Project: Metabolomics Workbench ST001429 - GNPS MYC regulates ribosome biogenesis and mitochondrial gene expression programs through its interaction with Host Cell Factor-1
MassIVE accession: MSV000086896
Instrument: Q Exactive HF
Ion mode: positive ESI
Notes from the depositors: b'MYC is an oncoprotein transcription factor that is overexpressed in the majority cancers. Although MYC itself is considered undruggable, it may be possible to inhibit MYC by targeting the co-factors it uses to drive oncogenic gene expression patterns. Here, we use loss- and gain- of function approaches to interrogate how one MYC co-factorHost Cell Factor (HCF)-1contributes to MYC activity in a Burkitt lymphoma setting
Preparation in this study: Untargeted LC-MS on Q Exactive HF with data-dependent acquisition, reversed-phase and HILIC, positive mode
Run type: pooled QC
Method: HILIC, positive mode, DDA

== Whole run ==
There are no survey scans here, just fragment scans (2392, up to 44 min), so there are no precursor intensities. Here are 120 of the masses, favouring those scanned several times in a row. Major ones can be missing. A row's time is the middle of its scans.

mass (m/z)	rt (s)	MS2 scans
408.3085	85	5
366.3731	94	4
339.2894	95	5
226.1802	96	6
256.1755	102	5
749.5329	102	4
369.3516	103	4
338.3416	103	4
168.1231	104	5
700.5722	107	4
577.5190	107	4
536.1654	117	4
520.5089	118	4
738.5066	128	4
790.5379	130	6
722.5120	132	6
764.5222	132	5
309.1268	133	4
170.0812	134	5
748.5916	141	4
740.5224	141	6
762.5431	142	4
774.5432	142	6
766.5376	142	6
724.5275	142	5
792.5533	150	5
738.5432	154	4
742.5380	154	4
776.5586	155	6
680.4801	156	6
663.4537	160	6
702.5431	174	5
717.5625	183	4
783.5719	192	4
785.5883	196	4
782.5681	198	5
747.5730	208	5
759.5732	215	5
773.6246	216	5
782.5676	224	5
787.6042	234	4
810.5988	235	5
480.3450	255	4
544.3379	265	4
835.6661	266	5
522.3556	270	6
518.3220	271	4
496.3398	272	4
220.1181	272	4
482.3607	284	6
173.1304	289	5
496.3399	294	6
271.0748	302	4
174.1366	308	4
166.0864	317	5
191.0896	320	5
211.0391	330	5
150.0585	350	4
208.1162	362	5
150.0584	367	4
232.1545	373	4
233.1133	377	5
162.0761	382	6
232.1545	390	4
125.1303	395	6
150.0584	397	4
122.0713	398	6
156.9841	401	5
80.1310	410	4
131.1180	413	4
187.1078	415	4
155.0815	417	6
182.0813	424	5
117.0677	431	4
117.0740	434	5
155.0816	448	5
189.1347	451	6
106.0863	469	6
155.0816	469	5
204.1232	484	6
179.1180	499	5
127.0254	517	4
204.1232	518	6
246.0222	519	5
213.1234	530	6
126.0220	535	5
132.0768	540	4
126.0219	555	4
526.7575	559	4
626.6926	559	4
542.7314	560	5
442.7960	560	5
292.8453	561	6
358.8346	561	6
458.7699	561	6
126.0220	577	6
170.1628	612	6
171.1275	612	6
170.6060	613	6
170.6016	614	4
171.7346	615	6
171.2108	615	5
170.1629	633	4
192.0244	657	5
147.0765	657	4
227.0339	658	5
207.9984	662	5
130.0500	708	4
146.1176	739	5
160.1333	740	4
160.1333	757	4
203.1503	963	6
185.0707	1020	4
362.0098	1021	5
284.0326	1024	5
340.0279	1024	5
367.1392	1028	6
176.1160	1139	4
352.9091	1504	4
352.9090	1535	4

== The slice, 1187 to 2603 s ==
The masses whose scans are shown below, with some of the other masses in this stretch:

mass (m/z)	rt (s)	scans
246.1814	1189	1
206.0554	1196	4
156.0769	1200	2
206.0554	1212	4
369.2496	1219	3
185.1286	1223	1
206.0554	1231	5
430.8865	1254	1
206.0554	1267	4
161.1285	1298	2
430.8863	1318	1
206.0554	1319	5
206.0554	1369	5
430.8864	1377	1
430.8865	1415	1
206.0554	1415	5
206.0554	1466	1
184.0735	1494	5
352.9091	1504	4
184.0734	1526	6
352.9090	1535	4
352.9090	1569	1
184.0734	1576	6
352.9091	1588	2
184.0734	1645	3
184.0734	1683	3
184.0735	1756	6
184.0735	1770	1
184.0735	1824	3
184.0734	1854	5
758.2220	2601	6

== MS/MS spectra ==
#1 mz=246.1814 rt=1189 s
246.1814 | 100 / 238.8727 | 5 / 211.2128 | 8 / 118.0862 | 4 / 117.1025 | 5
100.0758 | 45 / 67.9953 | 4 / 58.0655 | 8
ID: The ion is C11H24N3O3+. Likely class: Carboxylic acids and derivatives.
Peak assignments: 58.0655 = C3H8N+ loss of C8H16N2O3 | 100.0758 = C5H10NO+ loss of C6H14N2O2 | 117.1025 = C5H13N2O+ loss of C6H11NO2 | 118.0862 = C5H12NO2+ loss of C6H12N2O | 246.1814 = C11H24N3O3+ precursor
Possible structures for C11H24N3O3 [M]+ (probability): C[N+](C)(C)CC(=O)NCCCCC(N)C(=O)O: 22% | C[N+](C)(C)CC(=O)NC(CCCCN)C(=O)O (in silico): 12% | none of these: 66%

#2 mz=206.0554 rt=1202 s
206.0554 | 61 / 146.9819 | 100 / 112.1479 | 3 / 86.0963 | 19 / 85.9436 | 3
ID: Tentatively Phosphocholine, C[N+](C)(C)CCOP(=O)([O-])O (C5H14NO4P, [M+Na]+). Likely class: Organic phosphonic acids and derivatives.
Peak assignments: 86.0963 = C5H12N+ loss of H2NaO4P | 146.9819 = C2H5NaO4P+ loss of C3H9N | 206.0554 = C5H14NNaO4P+ precursor
Possible structures for C5H14NO4P [M+Na]+ (probability): Phosphocholine, C[N+](C)(C)CCOP(=O)([O-])O: 68% | none of these: 32%

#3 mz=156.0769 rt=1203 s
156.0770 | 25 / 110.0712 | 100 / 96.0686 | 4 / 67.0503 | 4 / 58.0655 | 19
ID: Ion C6H10N3O2+, likely [M+H]+ of C6H9N3O2; structure open.
Peak assignments: 58.0655 = C3H8N+ loss of C3H2N2O2 | 110.0712 = C5H8N3+ loss of CH2O2 | 156.0770 = C6H10N3O2+ precursor
Possible structures for C6H9N3O2 [M+H]+ (probability): histidine, NC(Cc1c[nH]cn1)C(=O)O: 38% | Cc1ncc(N)n1CC(=O)O (in silico): 4% | 3-(1-Pyrazolyl)-alanine, NC(Cn1cccn1)C(=O)O: 4% | none of these: 54%

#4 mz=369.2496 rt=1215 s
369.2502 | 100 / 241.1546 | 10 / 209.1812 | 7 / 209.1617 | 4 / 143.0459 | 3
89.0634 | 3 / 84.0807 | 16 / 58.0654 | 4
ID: Tentative composition C18H33N4O4+. This scan alone may not settle the call.
Peak assignments: 58.0654 = C3H8N+ | 84.0807 = C5H10N+ | 143.0459 = C5H7N2O3+ | 209.1617 = C7H21N4O3+ loss of C11H12O | 241.1546 = C12H21N2O3+ loss of C6H12N2O | 369.2502 = C18H33N4O4+ precursor

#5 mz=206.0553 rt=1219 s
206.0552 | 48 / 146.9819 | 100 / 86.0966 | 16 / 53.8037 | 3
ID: [M+Na]+ of C5H14NO4P; probably Phosphocholine, C[N+](C)(C)CCOP(=O)([O-])O or a near isomer. Likely class: Organic phosphoric acids and derivatives.
Peak assignments: 86.0966 = C5H12N+ loss of H2NaO4P | 146.9819 = C2H5NaO4P+ loss of C3H9N | 206.0552 = C5H14NNaO4P+ precursor
Possible structures for C5H14NO4P [M+Na]+ (probability): Phosphocholine, C[N+](C)(C)CCOP(=O)([O-])O: 45% | none of these: 55%

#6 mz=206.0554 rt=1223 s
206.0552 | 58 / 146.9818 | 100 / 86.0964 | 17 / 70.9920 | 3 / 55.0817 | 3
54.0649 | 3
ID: The ion is C5H14NNaO4P+. Likely class: Organic phosphonic acids and derivatives.
Peak assignments: 86.0964 = C5H12N+ loss of H2NaO4P | 146.9818 = C2H5NaO4P+ loss of C3H9N | 206.0552 = C5H14NNaO4P+ precursor
Possible structures for C5H14NO4P [M+Na]+ (probability): Phosphocholine, C[N+](C)(C)CCOP(=O)([O-])O: 14% | none of these: 86%

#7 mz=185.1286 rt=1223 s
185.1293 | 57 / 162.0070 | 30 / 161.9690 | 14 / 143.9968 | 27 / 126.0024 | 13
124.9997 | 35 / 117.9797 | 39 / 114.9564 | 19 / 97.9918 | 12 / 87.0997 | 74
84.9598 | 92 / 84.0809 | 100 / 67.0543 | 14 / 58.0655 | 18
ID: Tentative composition C9H17N2O2+. The call may need more than this one scan.

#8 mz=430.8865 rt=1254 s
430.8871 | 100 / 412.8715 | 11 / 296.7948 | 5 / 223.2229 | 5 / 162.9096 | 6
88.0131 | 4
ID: Likely inorganic or metal-containing ion.

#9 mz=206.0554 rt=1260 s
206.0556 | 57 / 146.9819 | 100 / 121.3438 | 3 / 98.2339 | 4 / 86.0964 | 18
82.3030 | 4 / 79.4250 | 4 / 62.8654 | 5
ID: [M+Na]+ of C5H14NO4P; probably Phosphocholine, C[N+](C)(C)CCOP(=O)([O-])O or a near isomer. Likely class: Organic phosphoric acids and derivatives.
Peak assignments: 86.0964 = C5H12N+ loss of H2NaO4P | 146.9819 = C2H5NaO4P+ loss of C3H9N | 206.0556 = C5H14NNaO4P+ precursor
Possible structures for C5H14NO4P [M+Na]+ (probability): Phosphocholine, C[N+](C)(C)CCOP(=O)([O-])O: 45% | none of these: 55%

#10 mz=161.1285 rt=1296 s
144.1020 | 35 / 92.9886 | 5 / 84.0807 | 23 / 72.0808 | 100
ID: The ion is C7H17N2O2+. Likely class: Carboxylic acids and derivatives.
Peak assignments: 72.0808 = C4H10N+ loss of C3H7NO2 | 84.0807 = C5H10N+ loss of C2H7NO2 | 144.1020 = C7H14NO2+ loss of NH3

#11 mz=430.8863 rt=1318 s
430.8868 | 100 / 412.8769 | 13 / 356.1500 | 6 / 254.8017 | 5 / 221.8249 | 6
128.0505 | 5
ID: Likely inorganic or metal-containing ion.

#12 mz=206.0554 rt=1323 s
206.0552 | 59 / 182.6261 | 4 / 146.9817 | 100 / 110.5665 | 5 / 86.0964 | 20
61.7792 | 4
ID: [M+Na]+ of C5H14NO4P; probably Phosphocholine, C[N+](C)(C)CCOP(=O)([O-])O or a near isomer. Likely class: Organic phosphoric acids and derivatives.
Peak assignments: 86.0964 = C5H12N+ loss of H2NaO4P | 146.9817 = C2H5NaO4P+ loss of C3H9N | 206.0552 = C5H14NNaO4P+ precursor
Possible structures for C5H14NO4P [M+Na]+ (probability): Phosphocholine, C[N+](C)(C)CCOP(=O)([O-])O: 45% | none of these: 55%

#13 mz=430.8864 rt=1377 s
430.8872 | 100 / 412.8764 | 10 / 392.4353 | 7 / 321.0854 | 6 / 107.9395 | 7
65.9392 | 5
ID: Likely inorganic or metal-containing ion.

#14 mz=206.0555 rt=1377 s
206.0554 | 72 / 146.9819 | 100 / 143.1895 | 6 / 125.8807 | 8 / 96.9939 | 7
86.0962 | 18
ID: Tentatively Phosphocholine, C[N+](C)(C)CCOP(=O)([O-])O (C5H14NO4P, [M+Na]+). Likely class: Organic phosphonic acids and derivatives.
Peak assignments: 86.0962 = C5H12N+ loss of H2NaO4P | 146.9819 = C2H5NaO4P+ loss of C3H9N | 206.0554 = C5H14NNaO4P+ precursor
Possible structures for C5H14NO4P [M+Na]+ (probability): Phosphocholine, C[N+](C)(C)CCOP(=O)([O-])O: 68% | [(1R)-1-hydroxy-2-(trimethylamino)ethyl]phosphonate, C[N+](C)(C)CC(O)P(=O)([O-])O: 4% | none of these: 28%

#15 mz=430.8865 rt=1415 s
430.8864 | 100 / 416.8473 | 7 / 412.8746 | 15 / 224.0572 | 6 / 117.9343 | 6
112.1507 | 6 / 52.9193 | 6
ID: Likely inorganic or metal-containing ion.

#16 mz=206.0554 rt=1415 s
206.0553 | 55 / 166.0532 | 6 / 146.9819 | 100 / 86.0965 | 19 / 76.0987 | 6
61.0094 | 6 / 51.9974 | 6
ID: Tentatively Phosphocholine, C[N+](C)(C)CCOP(=O)([O-])O (C5H14NO4P, [M+Na]+). Likely class: Organic phosphonic acids and derivatives.
Peak assignments: 86.0965 = C5H12N+ loss of H2NaO4P | 146.9819 = C2H5NaO4P+ loss of C3H9N | 206.0553 = C5H14NNaO4P+ precursor
Possible structures for C5H14NO4P [M+Na]+ (probability): Phosphocholine, C[N+](C)(C)CCOP(=O)([O-])O: 62% | none of these: 38%

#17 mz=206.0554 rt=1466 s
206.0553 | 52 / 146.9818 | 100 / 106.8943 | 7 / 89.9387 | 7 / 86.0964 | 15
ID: Tentatively Phosphocholine, C[N+](C)(C)CCOP(=O)([O-])O (C5H14NO4P, [M+Na]+). Likely class: Organic phosphonic acids and derivatives.
Peak assignments: 86.0964 = C5H12N+ loss of H2NaO4P | 146.9818 = C2H5NaO4P+ loss of C3H9N | 206.0553 = C5H14NNaO4P+ precursor
Possible structures for C5H14NO4P [M+Na]+ (probability): Phosphocholine, C[N+](C)(C)CCOP(=O)([O-])O: 68% | [(1R)-1-hydroxy-2-(trimethylamino)ethyl]phosphonate, C[N+](C)(C)CC(O)P(=O)([O-])O: 3% | none of these: 29%

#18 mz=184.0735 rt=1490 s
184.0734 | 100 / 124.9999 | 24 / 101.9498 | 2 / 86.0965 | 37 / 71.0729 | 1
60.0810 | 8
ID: Phosphocholine, C[N+](C)(C)CCOP(=O)([O-])O; C5H15NO4P, [M]+. No standard was run.
Peak assignments: 60.0810 = C3H10N+ protonated trimethylamine | 86.0965 = C5H12N+ loss of H3PO4 | 124.9999 = C2H6O4P+ loss of C3H9N | 184.0734 = C5H15NO4P+ precursor
Possible structures for C5H14NO4P [M]+ (probability): Phosphocholine, C[N+](C)(C)CCOP(=O)([O-])O: 96% | none of these: 4%

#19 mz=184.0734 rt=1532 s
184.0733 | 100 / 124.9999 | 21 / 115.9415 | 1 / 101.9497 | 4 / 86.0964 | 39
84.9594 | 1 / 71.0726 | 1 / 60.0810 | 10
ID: Phosphocholine, C[N+](C)(C)CCOP(=O)([O-])O; C5H15NO4P, [M]+. No standard was run.
Peak assignments: 60.0810 = C3H10N+ protonated trimethylamine | 86.0964 = C5H12N+ loss of H3PO4 | 124.9999 = C2H6O4P+ loss of C3H9N | 184.0733 = C5H15NO4P+ precursor
Possible structures for C5H14NO4P [M]+ (probability): Phosphocholine, C[N+](C)(C)CCOP(=O)([O-])O: 95% | none of these: 5%

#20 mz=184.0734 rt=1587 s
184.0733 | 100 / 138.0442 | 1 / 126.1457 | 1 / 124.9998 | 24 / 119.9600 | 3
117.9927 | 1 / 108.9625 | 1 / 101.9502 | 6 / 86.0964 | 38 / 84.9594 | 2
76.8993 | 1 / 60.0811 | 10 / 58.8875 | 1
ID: [M]+ of C5H15NO4P, probably Phosphocholine, C[N+](C)(C)CCOP(=O)([O-])O.
Peak assignments: 60.0811 = C3H10N+ protonated trimethylamine | 86.0964 = C5H12N+ loss of H3PO4 | 124.9998 = C2H6O4P+ loss of C3H9N | 184.0733 = C5H15NO4P+ precursor
Possible structures for C5H14NO4P [M]+ (probability): Phosphocholine, C[N+](C)(C)CCOP(=O)([O-])O: 81% | none of these: 19%

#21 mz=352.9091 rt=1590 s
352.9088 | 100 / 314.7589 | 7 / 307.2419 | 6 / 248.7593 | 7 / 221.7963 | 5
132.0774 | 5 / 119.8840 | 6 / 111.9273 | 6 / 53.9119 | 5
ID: Likely inorganic or metal-containing ion.

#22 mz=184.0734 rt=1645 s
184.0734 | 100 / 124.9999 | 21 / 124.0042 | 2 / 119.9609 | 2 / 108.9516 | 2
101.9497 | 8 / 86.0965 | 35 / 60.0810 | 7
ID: [M]+ of C5H15NO4P, probably Phosphocholine, C[N+](C)(C)CCOP(=O)([O-])O.
Peak assignments: 60.0810 = C3H10N+ protonated trimethylamine | 86.0965 = C5H12N+ loss of H3PO4 | 124.9999 = C2H6O4P+ loss of C3H9N | 184.0734 = C5H15NO4P+ precursor
Possible structures for C5H14NO4P [M]+ (probability): Phosphocholine, C[N+](C)(C)CCOP(=O)([O-])O: 82% | none of these: 18%

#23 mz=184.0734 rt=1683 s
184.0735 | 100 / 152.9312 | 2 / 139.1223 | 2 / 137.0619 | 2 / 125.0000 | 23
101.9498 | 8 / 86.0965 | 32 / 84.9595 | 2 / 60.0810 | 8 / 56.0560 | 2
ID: [M]+ of C5H15NO4P, probably Phosphocholine, C[N+](C)(C)CCOP(=O)([O-])O.
Peak assignments: 60.0810 = C3H10N+ protonated trimethylamine | 86.0965 = C5H12N+ loss of H3PO4 | 125.0000 = C2H6O4P+ loss of C3H9N | 184.0735 = C5H15NO4P+ precursor
Possible structures for C5H14NO4P [M]+ (probability): Phosphocholine, C[N+](C)(C)CCOP(=O)([O-])O: 81% | none of these: 19%

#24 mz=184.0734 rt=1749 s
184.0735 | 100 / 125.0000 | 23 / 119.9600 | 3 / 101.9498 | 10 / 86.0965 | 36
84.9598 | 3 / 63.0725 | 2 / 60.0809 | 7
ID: [M]+ of C5H15NO4P, probably Phosphocholine, C[N+](C)(C)CCOP(=O)([O-])O.
Peak assignments: 60.0809 = C3H10N+ protonated trimethylamine | 86.0965 = C5H12N+ loss of H3PO4 | 125.0000 = C2H6O4P+ loss of C3H9N | 184.0735 = C5H15NO4P+ precursor
Possible structures for C5H14NO4P [M]+ (probability): Phosphocholine, C[N+](C)(C)CCOP(=O)([O-])O: 82% | none of these: 18%

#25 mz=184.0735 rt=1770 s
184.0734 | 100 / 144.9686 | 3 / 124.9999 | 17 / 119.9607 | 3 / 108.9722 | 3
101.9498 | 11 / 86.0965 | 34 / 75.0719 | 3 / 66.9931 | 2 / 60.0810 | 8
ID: [M]+ of C5H15NO4P, probably Phosphocholine, C[N+](C)(C)CCOP(=O)([O-])O.
Peak assignments: 60.0810 = C3H10N+ protonated trimethylamine | 86.0965 = C5H12N+ loss of H3PO4 | 124.9999 = C2H6O4P+ loss of C3H9N | 184.0734 = C5H15NO4P+ precursor
Possible structures for C5H14NO4P [M]+ (probability): Phosphocholine, C[N+](C)(C)CCOP(=O)([O-])O: 81% | none of these: 19%

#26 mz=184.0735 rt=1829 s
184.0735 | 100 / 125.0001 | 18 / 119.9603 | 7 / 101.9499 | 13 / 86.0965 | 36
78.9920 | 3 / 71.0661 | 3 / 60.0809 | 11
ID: [M]+ of C5H15NO4P, probably Phosphocholine, C[N+](C)(C)CCOP(=O)([O-])O.
Peak assignments: 60.0809 = C3H10N+ protonated trimethylamine | 86.0965 = C5H12N+ loss of H3PO4 | 125.0001 = C2H6O4P+ loss of C3H9N | 184.0735 = C5H15NO4P+ precursor
Possible structures for C5H14NO4P [M]+ (probability): Phosphocholine, C[N+](C)(C)CCOP(=O)([O-])O: 82% | none of these: 18%

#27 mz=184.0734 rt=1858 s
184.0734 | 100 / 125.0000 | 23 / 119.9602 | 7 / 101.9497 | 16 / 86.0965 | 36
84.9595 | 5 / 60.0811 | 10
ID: [M]+ of C5H15NO4P, probably Phosphocholine, C[N+](C)(C)CCOP(=O)([O-])O.
Peak assignments: 60.0811 = C3H10N+ protonated trimethylamine | 86.0965 = C5H12N+ loss of H3PO4 | 125.0000 = C2H6O4P+ loss of C3H9N | 184.0734 = C5H15NO4P+ precursor
Possible structures for C5H14NO4P [M]+ (probability): Phosphocholine, C[N+](C)(C)CCOP(=O)([O-])O: 82% | none of these: 18%

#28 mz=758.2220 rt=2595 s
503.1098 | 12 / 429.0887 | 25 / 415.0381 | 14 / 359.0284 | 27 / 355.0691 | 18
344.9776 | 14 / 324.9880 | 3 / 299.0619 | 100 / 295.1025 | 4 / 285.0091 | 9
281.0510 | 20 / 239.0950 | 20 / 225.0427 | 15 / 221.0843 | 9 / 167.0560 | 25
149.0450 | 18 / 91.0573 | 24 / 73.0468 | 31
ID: By mass alone: 167.0560 C6H7N4O2+, 149.0450 C5H9O5+.

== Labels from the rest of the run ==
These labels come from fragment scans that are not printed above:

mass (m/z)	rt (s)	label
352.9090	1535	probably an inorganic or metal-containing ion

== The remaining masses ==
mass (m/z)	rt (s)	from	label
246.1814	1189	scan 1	C11H24N3O3+
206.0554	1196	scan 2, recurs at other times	tentatively Phosphocholine, C5H14NO4P [M+Na]+ (perhaps background, or a peak's tail)
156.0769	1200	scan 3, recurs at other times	probably C6H9N3O2 [M+H]+ (perhaps background, or a peak's tail)
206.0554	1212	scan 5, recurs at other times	likely Phosphocholine or an isomer, C5H14NO4P [M+Na]+ (perhaps background, or a peak's tail)
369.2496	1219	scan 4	tentatively C18H33N4O4+
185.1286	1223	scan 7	tentatively C9H17N2O2+
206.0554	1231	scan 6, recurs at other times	C5H14NNaO4P+ (perhaps background, or a peak's tail)
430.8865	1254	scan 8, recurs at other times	probably an inorganic or metal-containing ion (perhaps background, or a peak's tail)
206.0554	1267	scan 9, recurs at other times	likely Phosphocholine or an isomer, C5H14NO4P [M+Na]+ (perhaps background, or a peak's tail)
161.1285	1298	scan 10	C7H17N2O2+
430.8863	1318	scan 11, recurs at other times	probably an inorganic or metal-containing ion (perhaps background, or a peak's tail)
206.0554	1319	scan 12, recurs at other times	likely Phosphocholine or an isomer, C5H14NO4P [M+Na]+ (perhaps background, or a peak's tail)
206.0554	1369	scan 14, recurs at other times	tentatively Phosphocholine, C5H14NO4P [M+Na]+ (perhaps background, or a peak's tail)
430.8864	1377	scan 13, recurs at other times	probably an inorganic or metal-containing ion (perhaps background, or a peak's tail)
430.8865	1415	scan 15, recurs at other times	probably an inorganic or metal-containing ion (perhaps background, or a peak's tail)
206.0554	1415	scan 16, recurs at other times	tentatively Phosphocholine, C5H14NO4P [M+Na]+ (perhaps background, or a peak's tail)
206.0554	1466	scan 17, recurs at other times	tentatively Phosphocholine, C5H14NO4P [M+Na]+ (perhaps background, or a peak's tail)
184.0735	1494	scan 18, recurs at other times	Phosphocholine, C5H15NO4P [M]+ (perhaps background, or a peak's tail)
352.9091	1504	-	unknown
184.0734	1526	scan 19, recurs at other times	Phosphocholine, C5H15NO4P [M]+ (perhaps background, or a peak's tail)
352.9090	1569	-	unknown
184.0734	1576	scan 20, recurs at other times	likely Phosphocholine, C5H15NO4P [M]+ (perhaps background, or a peak's tail)
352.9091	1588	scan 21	probably an inorganic or metal-containing ion
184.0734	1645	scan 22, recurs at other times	likely Phosphocholine, C5H15NO4P [M]+ (perhaps background, or a peak's tail)
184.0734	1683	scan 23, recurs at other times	likely Phosphocholine, C5H15NO4P [M]+ (perhaps background, or a peak's tail)
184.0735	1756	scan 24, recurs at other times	likely Phosphocholine, C5H15NO4P [M]+ (perhaps background, or a peak's tail)
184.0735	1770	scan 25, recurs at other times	likely Phosphocholine, C5H15NO4P [M]+ (perhaps background, or a peak's tail)
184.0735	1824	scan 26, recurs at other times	likely Phosphocholine, C5H15NO4P [M]+ (perhaps background, or a peak's tail)
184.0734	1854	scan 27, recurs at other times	likely Phosphocholine, C5H15NO4P [M]+ (perhaps background, or a peak's tail)
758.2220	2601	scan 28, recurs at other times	unknown (perhaps background, or a peak's tail)